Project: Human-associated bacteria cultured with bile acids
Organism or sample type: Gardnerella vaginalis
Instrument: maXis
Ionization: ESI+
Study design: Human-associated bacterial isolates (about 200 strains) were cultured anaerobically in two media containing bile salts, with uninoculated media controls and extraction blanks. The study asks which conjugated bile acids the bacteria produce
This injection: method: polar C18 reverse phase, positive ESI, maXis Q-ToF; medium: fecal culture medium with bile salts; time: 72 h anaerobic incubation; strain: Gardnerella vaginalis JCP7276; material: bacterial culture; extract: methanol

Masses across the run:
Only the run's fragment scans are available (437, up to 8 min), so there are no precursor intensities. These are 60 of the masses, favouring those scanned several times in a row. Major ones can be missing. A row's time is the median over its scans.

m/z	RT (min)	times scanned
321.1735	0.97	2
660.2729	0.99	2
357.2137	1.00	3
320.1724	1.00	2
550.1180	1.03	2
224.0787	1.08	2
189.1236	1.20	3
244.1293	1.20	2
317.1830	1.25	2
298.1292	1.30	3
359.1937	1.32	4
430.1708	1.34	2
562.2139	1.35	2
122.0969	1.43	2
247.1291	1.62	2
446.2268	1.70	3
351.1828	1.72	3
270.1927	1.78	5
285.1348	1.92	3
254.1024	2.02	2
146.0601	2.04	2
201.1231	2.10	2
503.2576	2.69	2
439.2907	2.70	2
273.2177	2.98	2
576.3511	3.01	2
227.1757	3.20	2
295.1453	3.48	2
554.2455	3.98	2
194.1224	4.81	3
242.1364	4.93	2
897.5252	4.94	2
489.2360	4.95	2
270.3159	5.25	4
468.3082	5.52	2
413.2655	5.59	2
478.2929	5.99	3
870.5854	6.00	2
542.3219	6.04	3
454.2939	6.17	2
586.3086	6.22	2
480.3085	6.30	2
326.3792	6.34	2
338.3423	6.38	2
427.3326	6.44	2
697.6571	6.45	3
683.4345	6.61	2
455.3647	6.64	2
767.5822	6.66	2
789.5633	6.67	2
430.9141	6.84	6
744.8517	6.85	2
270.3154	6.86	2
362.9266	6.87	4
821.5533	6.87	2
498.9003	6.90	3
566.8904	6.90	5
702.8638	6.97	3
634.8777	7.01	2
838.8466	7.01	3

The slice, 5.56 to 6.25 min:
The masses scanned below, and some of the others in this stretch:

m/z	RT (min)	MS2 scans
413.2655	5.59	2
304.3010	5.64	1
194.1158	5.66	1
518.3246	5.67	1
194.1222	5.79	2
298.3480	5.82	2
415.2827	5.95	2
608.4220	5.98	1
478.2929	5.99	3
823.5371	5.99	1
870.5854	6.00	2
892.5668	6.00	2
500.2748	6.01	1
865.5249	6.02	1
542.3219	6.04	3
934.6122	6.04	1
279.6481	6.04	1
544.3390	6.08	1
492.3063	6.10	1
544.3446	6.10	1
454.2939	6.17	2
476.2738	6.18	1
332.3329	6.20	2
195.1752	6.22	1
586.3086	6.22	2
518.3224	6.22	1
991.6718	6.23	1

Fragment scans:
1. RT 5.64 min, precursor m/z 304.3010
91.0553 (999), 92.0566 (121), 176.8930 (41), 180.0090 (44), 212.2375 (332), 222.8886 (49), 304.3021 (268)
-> Likely Benzododecinium, CCCCCCCCCCCC[N+](C)(C)Cc1ccccc1 or a close isomer (C21H38N, [M]+). Confidence 0.85. Likely class: Benzene and substituted derivatives. This scan alone may not settle the call.
Assigned peaks:
- 91.0553 C7H7+
- 212.2375 C14H30N+ loss of C7H8
- 304.3021 C21H38N+ (precursor)

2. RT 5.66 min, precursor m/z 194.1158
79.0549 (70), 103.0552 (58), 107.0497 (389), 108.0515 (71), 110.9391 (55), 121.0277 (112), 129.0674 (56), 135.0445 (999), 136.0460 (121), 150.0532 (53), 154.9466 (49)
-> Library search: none. No formula scored well.

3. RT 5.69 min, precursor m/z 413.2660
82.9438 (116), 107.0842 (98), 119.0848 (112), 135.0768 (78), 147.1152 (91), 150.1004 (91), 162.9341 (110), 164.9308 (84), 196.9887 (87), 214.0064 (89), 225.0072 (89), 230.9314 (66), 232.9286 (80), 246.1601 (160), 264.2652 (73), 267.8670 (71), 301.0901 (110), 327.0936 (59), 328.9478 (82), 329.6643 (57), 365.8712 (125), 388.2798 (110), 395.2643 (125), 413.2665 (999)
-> Best ion formula, uncertain: C24H38NaO4+. This scan alone may not settle the call.

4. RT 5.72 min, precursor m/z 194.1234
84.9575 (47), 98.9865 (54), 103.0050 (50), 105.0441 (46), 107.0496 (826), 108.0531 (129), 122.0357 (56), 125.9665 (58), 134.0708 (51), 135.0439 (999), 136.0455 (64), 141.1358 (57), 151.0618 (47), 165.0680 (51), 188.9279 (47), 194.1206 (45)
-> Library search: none. No formula scored well.

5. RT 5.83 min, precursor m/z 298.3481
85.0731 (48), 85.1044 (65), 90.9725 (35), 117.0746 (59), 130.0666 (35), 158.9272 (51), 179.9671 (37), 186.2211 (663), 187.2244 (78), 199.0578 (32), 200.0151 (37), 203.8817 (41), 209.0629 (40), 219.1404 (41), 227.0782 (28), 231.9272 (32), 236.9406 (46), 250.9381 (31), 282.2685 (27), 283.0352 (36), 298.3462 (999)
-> Ion formula C20H44N+; adduct and structure open. Confidence 0.97. Likely class: Organonitrogen compounds. This scan alone may not settle the call.
Assigned peaks:
- 186.2211 C12H28N+ loss of C8H16
- 298.3462 C20H44N+ (precursor)

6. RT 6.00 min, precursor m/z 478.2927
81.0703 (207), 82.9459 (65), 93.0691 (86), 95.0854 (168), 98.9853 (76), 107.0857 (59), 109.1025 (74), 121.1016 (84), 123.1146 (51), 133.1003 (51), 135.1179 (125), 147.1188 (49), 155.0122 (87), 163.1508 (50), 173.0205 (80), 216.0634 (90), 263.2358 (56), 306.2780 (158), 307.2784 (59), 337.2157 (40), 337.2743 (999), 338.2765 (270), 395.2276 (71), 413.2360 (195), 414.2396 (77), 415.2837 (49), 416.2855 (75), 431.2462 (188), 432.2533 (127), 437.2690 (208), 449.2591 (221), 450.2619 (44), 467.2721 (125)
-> Level 3: LPE 18:2 | C23H44NO7P | [M+H]+.
Assigned peaks:
- 81.0703 C6H9+
- 93.0691 C7H9+
- 95.0854 C7H11+
- 107.0857 C8H11+
- 121.1016 C9H13+
- 135.1179 C10H15+
- 173.0205 C3H10O6P+
- 216.0634 C5H15NO6P+
- 306.2780 C20H36NO+ loss of C3H9O6P
- 337.2157 C16H34O5P+ loss of C7H11NO2
- 337.2743 C21H37O3+ loss of C2H8NO4P
- 432.2533 C21H39NO6P+ loss of C2H6O

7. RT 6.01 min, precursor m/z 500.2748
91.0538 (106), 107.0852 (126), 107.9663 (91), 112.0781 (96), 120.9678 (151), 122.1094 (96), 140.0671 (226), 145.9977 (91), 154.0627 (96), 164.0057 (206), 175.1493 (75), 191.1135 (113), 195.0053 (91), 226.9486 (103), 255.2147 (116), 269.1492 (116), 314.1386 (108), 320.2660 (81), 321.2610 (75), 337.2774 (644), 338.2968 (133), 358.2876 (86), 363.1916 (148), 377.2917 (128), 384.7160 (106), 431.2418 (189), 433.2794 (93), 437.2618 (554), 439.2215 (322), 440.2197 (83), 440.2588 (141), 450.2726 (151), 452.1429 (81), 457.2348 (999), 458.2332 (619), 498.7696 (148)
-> Appears at about the same time as scan 6, and together they fit one molecule, C23H44NO7P, as [M+H]+ there and [M+Na]+ here. Probably LPE 18:2, C23H44NO7P, as [M+Na]+.

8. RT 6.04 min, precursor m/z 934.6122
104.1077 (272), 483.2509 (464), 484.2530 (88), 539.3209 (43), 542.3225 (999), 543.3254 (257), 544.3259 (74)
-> Best ion formula, uncertain: C50H90NNaO11P+. Another ion of the same compound would help confirm this. Confidence 0.66.
Assigned peaks:
- 104.1077 C5H14NO+

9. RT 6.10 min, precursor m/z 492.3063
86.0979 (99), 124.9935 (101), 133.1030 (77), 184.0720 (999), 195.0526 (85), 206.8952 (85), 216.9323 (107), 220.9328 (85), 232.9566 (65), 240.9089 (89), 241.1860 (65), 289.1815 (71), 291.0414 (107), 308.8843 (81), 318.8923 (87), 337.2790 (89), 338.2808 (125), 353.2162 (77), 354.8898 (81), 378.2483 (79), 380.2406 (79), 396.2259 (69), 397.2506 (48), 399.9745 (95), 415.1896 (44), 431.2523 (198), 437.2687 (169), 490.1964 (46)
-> Best ion formula, uncertain: C24H47NO7P+. This scan alone may not settle the call.

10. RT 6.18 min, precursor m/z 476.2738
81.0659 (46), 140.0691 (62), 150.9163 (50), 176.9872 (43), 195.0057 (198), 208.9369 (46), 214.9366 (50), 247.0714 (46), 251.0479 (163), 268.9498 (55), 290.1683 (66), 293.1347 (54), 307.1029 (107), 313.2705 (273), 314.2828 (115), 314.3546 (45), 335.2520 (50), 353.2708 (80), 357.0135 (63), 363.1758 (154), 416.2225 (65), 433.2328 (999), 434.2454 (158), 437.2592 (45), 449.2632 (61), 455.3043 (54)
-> A weak lead: LPE 16:0, C21H44NO7P, [M+Na]+. Confidence 0.68.
Assigned peaks:
- 140.0691 C5H11NNaO2+
- 247.0714 C8H17NaO5P+
- 433.2328 C19H39NaO7P+ loss of C2H5N
- 449.2632 C20H43NaO7P+ loss of HCN

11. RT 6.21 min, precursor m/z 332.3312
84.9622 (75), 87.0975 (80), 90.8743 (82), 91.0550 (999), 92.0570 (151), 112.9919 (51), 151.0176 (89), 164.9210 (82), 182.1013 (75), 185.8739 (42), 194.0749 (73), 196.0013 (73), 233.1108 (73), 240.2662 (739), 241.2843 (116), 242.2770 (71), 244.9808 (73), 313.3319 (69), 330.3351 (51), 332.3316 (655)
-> Likely Benzyl-dimethyl-tetradecylammonium, CCCCCCCCCCCCCC[N+](C)(C)Cc1ccccc1 or a close isomer (C23H42N, [M]+).

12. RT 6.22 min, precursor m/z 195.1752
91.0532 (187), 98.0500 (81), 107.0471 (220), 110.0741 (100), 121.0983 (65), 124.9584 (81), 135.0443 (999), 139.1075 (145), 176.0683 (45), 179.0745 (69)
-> Ion formula C13H23O+; adduct and structure open. This scan alone may not settle the call. Some main peaks are unassigned, so the spectrum may be mixed.

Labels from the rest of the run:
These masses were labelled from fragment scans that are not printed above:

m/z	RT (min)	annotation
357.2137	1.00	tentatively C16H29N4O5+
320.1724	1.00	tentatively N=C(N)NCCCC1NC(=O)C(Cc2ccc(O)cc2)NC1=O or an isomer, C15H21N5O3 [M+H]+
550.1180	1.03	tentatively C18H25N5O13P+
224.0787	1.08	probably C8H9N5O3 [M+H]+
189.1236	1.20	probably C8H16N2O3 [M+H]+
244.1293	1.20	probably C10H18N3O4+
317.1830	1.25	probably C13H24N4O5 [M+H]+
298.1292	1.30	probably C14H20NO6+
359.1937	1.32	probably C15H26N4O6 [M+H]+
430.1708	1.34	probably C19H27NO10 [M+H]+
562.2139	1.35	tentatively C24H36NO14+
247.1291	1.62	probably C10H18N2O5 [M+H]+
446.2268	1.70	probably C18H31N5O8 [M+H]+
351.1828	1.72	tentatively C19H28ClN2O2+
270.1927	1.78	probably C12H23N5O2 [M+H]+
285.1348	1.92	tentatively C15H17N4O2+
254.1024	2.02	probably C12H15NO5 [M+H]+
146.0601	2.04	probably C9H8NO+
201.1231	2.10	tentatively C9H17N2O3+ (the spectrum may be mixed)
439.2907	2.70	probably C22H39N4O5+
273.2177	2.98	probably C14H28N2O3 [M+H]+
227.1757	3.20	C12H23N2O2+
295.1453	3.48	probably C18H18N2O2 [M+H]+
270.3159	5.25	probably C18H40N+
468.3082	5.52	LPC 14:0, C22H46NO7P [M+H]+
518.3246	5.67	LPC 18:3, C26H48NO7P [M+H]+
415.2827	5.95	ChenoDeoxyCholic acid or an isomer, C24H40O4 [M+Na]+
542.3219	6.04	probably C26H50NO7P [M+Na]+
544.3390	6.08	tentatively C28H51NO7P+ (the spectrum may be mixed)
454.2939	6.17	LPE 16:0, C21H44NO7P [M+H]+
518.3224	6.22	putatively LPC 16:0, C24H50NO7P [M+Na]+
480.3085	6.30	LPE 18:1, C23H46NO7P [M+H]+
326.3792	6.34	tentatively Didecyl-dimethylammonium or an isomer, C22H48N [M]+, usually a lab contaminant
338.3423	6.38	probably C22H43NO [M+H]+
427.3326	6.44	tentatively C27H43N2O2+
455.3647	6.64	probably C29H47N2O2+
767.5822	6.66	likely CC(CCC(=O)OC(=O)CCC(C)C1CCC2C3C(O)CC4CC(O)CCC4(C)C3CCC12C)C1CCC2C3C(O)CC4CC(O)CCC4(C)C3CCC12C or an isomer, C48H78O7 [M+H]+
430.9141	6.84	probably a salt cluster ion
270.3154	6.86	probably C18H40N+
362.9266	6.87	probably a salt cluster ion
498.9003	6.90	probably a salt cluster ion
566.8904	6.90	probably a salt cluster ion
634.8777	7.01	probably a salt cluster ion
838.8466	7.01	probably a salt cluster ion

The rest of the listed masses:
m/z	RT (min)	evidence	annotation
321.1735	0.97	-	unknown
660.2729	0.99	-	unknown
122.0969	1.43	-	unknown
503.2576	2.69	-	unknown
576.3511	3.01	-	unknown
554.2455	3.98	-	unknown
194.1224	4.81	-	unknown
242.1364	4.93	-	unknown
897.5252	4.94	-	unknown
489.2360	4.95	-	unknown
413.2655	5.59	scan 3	tentatively C24H38NaO4+
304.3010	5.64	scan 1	likely Benzododecinium or an isomer, C21H38N [M]+, usually a lab contaminant
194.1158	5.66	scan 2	unknown
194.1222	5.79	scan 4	unknown
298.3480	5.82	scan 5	probably C20H44N+
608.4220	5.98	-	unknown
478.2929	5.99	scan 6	LPE 18:2, C23H44NO7P [M+H]+
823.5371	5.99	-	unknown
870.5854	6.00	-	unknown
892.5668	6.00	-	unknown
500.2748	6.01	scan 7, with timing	probably [M+Na]+ of the molecule that gives 478.2929 (LPE 18:2)
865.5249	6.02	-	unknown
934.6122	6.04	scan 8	tentatively C50H90NNaO11P+
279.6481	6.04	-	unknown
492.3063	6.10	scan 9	tentatively C24H47NO7P+
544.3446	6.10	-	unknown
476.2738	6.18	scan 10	tentatively LPE 16:0, C21H44NO7P [M+Na]+
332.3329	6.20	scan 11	likely Benzyl-dimethyl-tetradecylammonium or an isomer, C23H42N [M]+, usually a lab contaminant
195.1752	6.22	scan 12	probably C13H23O+ (the spectrum may be mixed)
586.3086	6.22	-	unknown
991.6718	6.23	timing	probably [2M+H]+ of the molecule that gives 518.3224 (putatively LPC 16:0)
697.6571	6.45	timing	probably [2M+Na]+ of the molecule that gives 338.3423 (C22H43NO)
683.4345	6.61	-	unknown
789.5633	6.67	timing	probably [M+Na]+ of the molecule that gives 767.5822 (C48H78O7)
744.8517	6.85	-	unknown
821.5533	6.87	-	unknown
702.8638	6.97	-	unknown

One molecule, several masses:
- At 5.99 min, 2 masses probably come from one molecule, LPE 18:2 (C23H44NO7P): 478.2929 [M+H]+ and 500.2748 [M+Na]+.
- At 6.22 min, 2 masses probably come from one molecule, putatively LPC 16:0 (C24H50NO7P): 518.3224 [M+Na]+ and 991.6718 [2M+H]+.
- At 6.38 min, 2 masses probably come from one molecule, C22H43NO: 338.3423 [M+H]+ and 697.6571 [2M+Na]+.
- At 6.66 min, 2 masses probably come from one molecule, likely CC(CCC(=O)OC(=O)CCC(C)C1CCC2C3C(O)CC4CC(O)CCC4(C)C3CCC12C)C1CCC2C3C(O)CC4CC(O)CCC4(C)C3CCC12C or an isomer (C48H78O7): 767.5822 [M+H]+ and 789.5633 [M+Na]+.